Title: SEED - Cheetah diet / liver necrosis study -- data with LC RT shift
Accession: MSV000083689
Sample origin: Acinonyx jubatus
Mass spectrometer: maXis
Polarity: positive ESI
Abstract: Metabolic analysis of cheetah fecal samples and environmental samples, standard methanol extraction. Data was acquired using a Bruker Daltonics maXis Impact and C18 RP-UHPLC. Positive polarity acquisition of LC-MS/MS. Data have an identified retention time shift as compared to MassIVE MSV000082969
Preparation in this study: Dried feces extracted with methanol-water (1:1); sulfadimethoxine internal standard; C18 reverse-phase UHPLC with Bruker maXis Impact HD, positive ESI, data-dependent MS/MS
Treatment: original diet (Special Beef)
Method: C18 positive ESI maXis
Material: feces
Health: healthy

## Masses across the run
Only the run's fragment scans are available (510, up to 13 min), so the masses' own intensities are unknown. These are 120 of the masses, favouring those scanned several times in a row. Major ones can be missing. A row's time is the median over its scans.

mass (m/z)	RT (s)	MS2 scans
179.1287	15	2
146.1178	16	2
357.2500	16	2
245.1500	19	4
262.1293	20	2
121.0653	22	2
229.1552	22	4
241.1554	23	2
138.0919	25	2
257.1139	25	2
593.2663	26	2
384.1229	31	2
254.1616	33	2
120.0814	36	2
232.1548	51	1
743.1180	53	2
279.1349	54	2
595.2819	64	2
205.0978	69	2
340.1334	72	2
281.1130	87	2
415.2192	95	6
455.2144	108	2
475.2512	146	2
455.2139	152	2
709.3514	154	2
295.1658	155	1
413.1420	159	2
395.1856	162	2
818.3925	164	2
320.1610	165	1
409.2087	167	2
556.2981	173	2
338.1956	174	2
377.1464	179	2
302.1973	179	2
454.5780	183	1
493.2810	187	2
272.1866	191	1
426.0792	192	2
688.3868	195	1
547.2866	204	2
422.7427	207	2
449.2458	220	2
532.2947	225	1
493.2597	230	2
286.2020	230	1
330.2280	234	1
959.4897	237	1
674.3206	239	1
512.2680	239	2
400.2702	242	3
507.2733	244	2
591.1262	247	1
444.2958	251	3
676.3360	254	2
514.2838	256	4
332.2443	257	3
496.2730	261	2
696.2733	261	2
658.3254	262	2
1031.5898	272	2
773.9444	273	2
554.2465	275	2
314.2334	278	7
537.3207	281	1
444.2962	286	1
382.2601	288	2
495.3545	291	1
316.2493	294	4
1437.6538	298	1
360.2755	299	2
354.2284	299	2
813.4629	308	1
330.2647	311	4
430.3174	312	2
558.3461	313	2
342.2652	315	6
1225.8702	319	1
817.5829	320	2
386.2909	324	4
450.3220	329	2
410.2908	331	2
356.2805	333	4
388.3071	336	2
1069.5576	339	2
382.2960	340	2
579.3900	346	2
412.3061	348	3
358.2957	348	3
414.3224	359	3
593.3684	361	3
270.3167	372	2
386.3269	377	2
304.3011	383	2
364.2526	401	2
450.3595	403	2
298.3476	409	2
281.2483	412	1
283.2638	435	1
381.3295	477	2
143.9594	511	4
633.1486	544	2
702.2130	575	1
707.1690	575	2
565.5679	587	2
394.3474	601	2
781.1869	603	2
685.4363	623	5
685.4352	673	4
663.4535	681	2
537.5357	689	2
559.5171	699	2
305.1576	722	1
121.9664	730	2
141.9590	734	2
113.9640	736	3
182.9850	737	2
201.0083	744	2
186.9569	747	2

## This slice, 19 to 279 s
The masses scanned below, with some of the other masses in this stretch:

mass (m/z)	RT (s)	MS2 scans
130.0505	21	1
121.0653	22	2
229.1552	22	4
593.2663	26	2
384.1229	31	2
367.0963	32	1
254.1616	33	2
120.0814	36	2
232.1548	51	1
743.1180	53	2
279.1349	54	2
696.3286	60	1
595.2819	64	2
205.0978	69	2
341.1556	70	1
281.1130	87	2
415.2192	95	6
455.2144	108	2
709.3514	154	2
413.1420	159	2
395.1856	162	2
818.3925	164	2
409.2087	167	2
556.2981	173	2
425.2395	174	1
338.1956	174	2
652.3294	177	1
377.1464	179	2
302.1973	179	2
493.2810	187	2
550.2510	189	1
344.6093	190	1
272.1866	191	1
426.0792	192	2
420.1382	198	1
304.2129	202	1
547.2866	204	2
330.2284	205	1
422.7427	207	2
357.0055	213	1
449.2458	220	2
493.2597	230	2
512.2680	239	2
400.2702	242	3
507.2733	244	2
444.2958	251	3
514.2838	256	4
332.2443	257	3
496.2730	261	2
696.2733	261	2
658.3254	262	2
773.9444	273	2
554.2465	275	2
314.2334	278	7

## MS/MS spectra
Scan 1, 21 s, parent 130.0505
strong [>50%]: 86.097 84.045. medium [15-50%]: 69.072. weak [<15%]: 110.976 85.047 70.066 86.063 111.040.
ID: The ion is C5H8NO3+. Some main peaks are unassigned, so the spectrum may be mixed.

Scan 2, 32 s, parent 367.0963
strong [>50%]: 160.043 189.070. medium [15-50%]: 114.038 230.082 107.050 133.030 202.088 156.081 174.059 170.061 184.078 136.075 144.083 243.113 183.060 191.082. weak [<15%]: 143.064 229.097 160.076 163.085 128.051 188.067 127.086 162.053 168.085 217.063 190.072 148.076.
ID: Ion C16H19N2O6S+, likely [M+H]+ of C16H18N2O6S; structure open. (p = 0.89).
Annotated peaks:
107.050 C7H7O+
114.038 C5H8NS+
127.086 C6H11N2O+
133.030 C8H5O2+
136.075 C8H10NO+
143.064 C6H11N2S+
148.076 C9H10NO+
156.081 C11H10N+
160.043 C6H10NO2S+
160.076 C10H10NO+
168.085 C9H14NS+
170.061 C11H8NO+
174.059 C7H12NO2S+
183.060 C8H11N2OS+
191.082 C10H11N2O2+
202.088 C12H12NO2+
229.097 C13H13N2O2+
230.082 C13H12NO3+
243.113 C14H15N2O2+

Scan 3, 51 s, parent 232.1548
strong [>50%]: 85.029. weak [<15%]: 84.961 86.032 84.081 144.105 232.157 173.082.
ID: The ion is C11H22NO4+. (p = 1.00). Likely class: Fatty Acyls.
Annotated peaks:
84.081 C5H10N+
85.029 C4H5O2+
173.082 C8H13O4+ (C3H9N lost)
232.157 C11H22NO4+ precursor

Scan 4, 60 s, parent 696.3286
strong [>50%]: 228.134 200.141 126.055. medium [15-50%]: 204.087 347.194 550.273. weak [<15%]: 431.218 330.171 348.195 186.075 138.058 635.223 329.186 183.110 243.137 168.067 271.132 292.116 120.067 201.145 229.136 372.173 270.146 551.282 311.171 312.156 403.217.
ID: Ion C28H50N5O15+, likely [M+H]+ of C28H49N5O15; structure open. (p = 0.79).
Possible structures for C28H49N5O15 [M+H]+ (probability):
CC(=O)NC1C(NC(=O)CC(N)C(=O)NC(CC(C)C)C(=O)NC(C(=O)O)C(C)OC2OC(C)C(O)C(O)C2O)OC(CO)C(O)C1O (in silico) (0.12)
something else (0.88)
Annotated peaks:
120.067 C4H10NO3+
126.055 C6H8NO2+
168.067 C8H10NO3+
183.110 C4H15N4O4+
200.141 C9H18N3O2+
204.087 C8H14NO5+
228.134 C10H18N3O3+
270.146 C12H20N3O4+
292.116 C10H18N3O7+
312.156 C14H22N3O5+
347.194 C14H27N4O6+
431.218 C20H33NO9+•

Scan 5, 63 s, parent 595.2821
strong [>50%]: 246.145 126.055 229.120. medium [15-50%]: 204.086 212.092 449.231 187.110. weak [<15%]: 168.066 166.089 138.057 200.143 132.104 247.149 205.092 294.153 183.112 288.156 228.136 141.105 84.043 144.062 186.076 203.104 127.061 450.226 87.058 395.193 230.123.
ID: Ion C24H43N4O13+, likely [M+H]+ of C24H42N4O13; structure open. (p = 0.86).
Annotated peaks:
126.055 C6H8NO2+
168.066 C8H10NO3+
183.112 C9H15N2O2+
186.076 C8H12NO4+
203.104 C8H15N2O4+
212.092 C10H14NO4+
228.136 C10H18N3O3+
229.120 C10H17N2O4+
246.145 C10H20N3O4+
288.156 C12H22N3O5+
395.193 C17H31O10+
449.231 C23H33N2O7+
450.226 C22H32N3O7+

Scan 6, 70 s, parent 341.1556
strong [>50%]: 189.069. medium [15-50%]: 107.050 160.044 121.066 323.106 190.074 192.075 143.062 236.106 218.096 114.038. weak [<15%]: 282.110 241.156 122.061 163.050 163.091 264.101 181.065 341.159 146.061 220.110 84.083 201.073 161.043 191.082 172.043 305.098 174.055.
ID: Low-mass fragments fit 122.061 C7H8NO+, 121.066 C8H9O+, 107.050 C7H7O+. No confident formula. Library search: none.

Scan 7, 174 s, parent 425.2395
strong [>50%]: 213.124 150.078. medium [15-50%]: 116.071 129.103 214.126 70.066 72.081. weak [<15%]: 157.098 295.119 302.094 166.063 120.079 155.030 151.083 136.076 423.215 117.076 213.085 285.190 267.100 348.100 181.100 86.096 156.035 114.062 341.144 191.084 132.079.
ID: The ion is C20H33N4O6+. (p = 0.96).
Annotated peaks:
70.066 C4H8N+
72.081 C4H10N+
116.071 C5H10NO2+
129.103 C6H13N2O+
155.030 C2H7N2O6+
157.098 C7H13N2O2+
213.124 C10H17N2O3+
295.119 C15H19O6+

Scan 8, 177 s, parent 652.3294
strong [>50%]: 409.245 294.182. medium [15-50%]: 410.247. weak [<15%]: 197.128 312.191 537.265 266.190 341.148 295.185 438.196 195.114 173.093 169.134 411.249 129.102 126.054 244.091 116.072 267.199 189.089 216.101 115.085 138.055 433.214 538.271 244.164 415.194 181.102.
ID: Ion C29H46N7O10+, likely [M+H]+ of C29H45N7O10; structure open. (p = 0.95). Likely class: Polypeptides.
Annotated peaks:
116.072 C5H10NO2+
138.055 C7H8NO2+
169.134 C9H17N2O+
173.093 C7H13N2O3+
189.089 C8H9N6+
195.114 C10H15N2O2+
197.128 C8H15N5O+•
216.101 C9H10N7+
266.190 C19H24N+
294.182 C15H24N3O3+
341.148 C14H21N4O6+
433.214 C26H29N2O4+
438.196 C14H28N7O9+
537.265 C24H37N6O8+

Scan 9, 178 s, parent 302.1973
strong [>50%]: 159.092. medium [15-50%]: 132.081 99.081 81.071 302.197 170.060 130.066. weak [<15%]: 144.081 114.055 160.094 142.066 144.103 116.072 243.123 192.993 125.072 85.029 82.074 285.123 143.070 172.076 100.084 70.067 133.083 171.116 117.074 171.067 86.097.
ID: Tentative composition C15H28NO5+. A better scan would help confirm this. (p = 0.83).
Annotated peaks:
81.071 C6H9+
85.029 C4H5O2+
99.081 C6H11O+
114.055 C5H8NO2+
116.072 C5H10NO2+
130.066 C9H8N+
132.081 C9H10N+
142.066 C10H8N+
144.081 C10H10N+
144.103 C7H14NO2+
243.123 C12H19O5+ (C3H9N lost)
302.197 C15H28NO5+ precursor

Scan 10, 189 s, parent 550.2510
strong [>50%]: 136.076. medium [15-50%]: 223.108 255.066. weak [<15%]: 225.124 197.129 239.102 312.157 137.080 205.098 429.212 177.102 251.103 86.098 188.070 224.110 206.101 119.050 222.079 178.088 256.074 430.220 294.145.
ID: Ion C25H36N5O9+, likely [M+H]+ of C25H35N5O9; structure open. (p = 0.96).
Possible structures for C25H35N5O9 [M+H]+ (probability):
CC(C)CC(NC(=O)C1CCC(=O)N1)C(=O)NC(CO)C(=O)NC(Cc1ccc(O)cc1)C(=O)NCC(=O)O (in silico) (0.12)
CCC(C)C(NC(=O)C1CCC(=O)N1)C(=O)NC(CO)C(=O)NC(Cc1ccc(O)cc1)C(=O)NCC(=O)O (in silico) (0.04)
something else (0.84)
Annotated peaks:
86.098 C5H12N+
136.076 C8H10NO+
177.102 C10H13N2O+
197.129 C10H17N2O2+
205.098 C11H13N2O2+
223.108 C11H15N2O3+
225.124 C11H17N2O3+
251.103 C12H15N2O4+
312.157 C14H22N3O5+

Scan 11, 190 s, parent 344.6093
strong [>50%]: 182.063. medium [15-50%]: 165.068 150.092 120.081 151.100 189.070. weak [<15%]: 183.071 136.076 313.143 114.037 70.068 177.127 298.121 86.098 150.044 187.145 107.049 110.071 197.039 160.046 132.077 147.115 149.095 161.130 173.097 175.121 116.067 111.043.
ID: Low-mass fragments fit 120.081 C8H10N+, 110.071 C5H8N3+, 86.098 C5H12N+. No confident formula. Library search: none.

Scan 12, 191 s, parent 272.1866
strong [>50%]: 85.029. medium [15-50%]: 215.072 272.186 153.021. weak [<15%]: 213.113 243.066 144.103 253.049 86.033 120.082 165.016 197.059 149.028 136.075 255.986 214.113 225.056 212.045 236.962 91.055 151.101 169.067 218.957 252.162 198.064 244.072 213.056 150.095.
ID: CAR 7:1, C14H25NO4, [M+H]+; acylcarnitine by its class-specific fragments. Double-bond position and branching are not determined.
Annotated peaks:
85.029 C4H5O2+
120.082 C8H10N+
144.103 C7H14NO2+
213.113 C11H17O4+ (C3H9N lost)
272.186 C14H26NO4+ precursor

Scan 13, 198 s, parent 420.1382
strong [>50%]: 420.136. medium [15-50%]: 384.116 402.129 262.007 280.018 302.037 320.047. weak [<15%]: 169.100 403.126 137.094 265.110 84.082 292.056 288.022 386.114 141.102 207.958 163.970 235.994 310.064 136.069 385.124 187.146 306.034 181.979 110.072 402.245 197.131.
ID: Losses from the precursor: H2O to 402.129, 2 H2O to 384.116. Low-mass fragments fit 84.082 C5H10N+. No confident formula. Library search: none.

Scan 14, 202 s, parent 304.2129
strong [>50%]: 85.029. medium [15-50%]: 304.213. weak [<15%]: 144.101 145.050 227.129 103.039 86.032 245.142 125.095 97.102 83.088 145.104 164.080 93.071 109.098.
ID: Fragments are those of a acylcarnitine. Mass fits CAR 8:0;O, C15H29NO5, as [M+H]+. Only the carbons, unsaturation and extra oxygens of the chain are known.
Annotated peaks:
85.029 C4H5O2+
97.102 C7H13+
103.039 C4H7O3+
145.050 C6H9O4+
227.129 C12H19O4+
304.213 C15H30NO5+ precursor

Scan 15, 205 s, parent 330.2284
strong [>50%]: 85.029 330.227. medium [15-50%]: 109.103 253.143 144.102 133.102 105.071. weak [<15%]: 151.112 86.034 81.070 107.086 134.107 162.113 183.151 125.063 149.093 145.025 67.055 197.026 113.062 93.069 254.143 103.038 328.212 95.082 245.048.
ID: Lipid: CAR 10:1;O (C17H31NO5, [M+H]+). Only the carbons, unsaturation and extra oxygens of the chain are known.
Annotated peaks:
67.055 C5H7+
81.070 C6H9+
85.029 C4H5O2+
105.071 C8H9+
107.086 C8H11+
109.103 C8H13+
133.102 C10H13+
144.102 C7H14NO2+
151.112 C10H15O+
162.113 C7H16NO3+
330.227 C17H32NO5+ precursor

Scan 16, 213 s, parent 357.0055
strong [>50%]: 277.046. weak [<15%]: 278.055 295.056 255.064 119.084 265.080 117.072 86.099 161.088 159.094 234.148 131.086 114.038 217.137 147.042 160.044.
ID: Ion C15H10NaO7S+, likely [M+Na]+ of C15H10O7S; structure open. This ion alone may not settle the call. (p = 0.91).
Annotated peaks:
277.046 C15H10NaO4+ (SO3 lost)

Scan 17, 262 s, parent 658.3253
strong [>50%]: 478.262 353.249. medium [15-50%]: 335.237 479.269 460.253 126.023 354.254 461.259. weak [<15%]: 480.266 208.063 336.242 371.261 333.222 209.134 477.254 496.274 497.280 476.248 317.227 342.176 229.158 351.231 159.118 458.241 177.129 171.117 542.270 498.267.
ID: Ion C32H52NO11S+, likely [M+H]+ of C32H51NO11S; structure open. (p = 0.85). Likely class: Steroids and steroid derivatives.
Possible structures for C32H51NO11S [M+H]+ (probability):
CC(CCC(=O)NCCS(=O)(=O)O)C1CCC2C3C(OC4OC(CO)C(O)C(O)C4O)CC4=CC(=O)CCC4(C)C3CCC12C (in silico) (0.15)
something else (0.85)
Annotated peaks:
126.023 C2H8NO3S+
159.118 C12H15+
171.117 C13H15+
177.129 C12H17O+
209.134 C16H17+
317.227 C24H29+
333.222 C24H29O+
335.237 C24H31O+
351.231 C24H31O2+
353.249 C24H33O2+
461.259 C23H41O7S+
477.254 C23H41O8S+
479.269 C23H43O8S+
496.274 C26H42NO6S+
497.280 C23H45O9S+

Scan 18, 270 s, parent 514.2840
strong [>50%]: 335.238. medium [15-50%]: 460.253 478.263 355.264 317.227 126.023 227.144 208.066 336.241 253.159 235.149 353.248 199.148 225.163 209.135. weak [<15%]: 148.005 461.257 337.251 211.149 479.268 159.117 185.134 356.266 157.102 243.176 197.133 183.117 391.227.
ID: [M+H]+ of C26H43NO7S; best candidate, uncertain: 7-oxo-taurodeoxycholate, CC(CCC(=O)NCCS(=O)(=O)O)C1CCC2C3C(=O)CC4CC(O)CCC4(C)C3CC(O)C12C. (p = 0.52).
Possible structures for C26H43NO7S [M+H]+ (probability):
7-oxo-taurodeoxycholate, CC(CCC(=O)NCCS(=O)(=O)O)C1CCC2C3C(=O)CC4CC(O)CCC4(C)C3CC(O)C12C (0.52)
something else (0.48)
Annotated peaks:
126.023 C2H8NO3S+
157.102 C12H13+
159.117 C12H15+
183.117 C14H15+
185.134 C14H17+
197.133 C15H17+
199.148 C15H19+
208.066 C7H14NO4S+
211.149 C16H19+
225.163 C17H21+
227.144 C16H19O+
235.149 C18H19+
243.176 C17H23O+
253.159 C18H21O+
317.227 C24H29+
335.238 C24H31O+
353.248 C24H33O2+
355.264 C24H35O2+
460.253 C26H38NO4S+ (3 H2O lost)
478.263 C26H40NO5S+ (2 H2O lost)

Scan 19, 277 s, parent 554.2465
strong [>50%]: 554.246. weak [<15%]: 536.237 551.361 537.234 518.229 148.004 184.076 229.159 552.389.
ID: Losses from the precursor: H2O to 536.237, 2 H2O to 518.229. No confident formula. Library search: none.

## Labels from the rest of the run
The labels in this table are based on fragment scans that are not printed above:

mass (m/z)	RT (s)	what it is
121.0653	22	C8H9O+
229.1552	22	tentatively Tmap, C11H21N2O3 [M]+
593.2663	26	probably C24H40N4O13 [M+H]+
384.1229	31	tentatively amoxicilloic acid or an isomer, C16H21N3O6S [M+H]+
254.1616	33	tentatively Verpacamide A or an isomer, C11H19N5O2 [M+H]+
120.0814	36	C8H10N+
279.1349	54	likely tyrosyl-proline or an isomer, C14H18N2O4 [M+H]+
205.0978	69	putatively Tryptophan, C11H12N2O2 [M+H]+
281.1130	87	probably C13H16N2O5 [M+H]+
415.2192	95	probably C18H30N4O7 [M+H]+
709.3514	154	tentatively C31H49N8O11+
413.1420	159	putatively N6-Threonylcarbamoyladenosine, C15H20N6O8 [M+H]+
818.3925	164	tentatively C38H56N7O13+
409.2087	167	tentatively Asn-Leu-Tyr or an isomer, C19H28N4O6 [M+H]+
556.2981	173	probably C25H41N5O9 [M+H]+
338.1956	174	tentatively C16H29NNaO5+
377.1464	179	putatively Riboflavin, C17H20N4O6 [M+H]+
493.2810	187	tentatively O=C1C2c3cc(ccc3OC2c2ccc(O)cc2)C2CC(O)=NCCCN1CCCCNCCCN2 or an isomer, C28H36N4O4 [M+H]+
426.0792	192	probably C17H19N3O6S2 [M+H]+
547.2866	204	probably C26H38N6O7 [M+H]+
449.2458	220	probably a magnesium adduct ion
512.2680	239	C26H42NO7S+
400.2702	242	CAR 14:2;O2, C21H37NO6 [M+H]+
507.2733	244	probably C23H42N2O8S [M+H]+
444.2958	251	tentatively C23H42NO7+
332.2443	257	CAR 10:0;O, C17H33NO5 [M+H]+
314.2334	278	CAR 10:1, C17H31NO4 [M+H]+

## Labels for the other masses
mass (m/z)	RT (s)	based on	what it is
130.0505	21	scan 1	probably C5H8NO3+ (the spectrum may be mixed)
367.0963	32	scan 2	probably C16H18N2O6S [M+H]+
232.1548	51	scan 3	C11H22NO4+
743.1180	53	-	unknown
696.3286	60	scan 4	probably C28H49N5O15 [M+H]+
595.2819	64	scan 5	probably C24H42N4O13 [M+H]+
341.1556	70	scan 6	unknown
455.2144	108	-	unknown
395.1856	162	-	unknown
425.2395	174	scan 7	C20H33N4O6+
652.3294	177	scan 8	probably C29H45N7O10 [M+H]+
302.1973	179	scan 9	tentatively C15H28NO5+
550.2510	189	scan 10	probably C25H35N5O9 [M+H]+
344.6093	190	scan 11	unknown
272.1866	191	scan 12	CAR 7:1, C14H25NO4 [M+H]+
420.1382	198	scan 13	unknown
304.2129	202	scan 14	CAR 8:0;O, C15H29NO5 [M+H]+
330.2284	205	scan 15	CAR 10:1;O, C17H31NO5 [M+H]+
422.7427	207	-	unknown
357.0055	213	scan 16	probably C15H10O7S [M+Na]+
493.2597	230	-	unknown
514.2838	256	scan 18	tentatively 7-oxo-taurodeoxycholate, C26H43NO7S [M+H]+
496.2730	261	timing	probably [M+H-H2O]+ of the molecule that gives 514.2838 (tentatively 7-oxo-taurodeoxycholate)
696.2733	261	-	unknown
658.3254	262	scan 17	probably C32H51NO11S [M+H]+
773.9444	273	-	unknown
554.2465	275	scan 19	unknown

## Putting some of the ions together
- At 256 s, 2 masses probably come from one molecule, tentatively 7-oxo-taurodeoxycholate (C26H43NO7S): 514.2838 [M+H]+ and 496.2730 [M+H-H2O]+.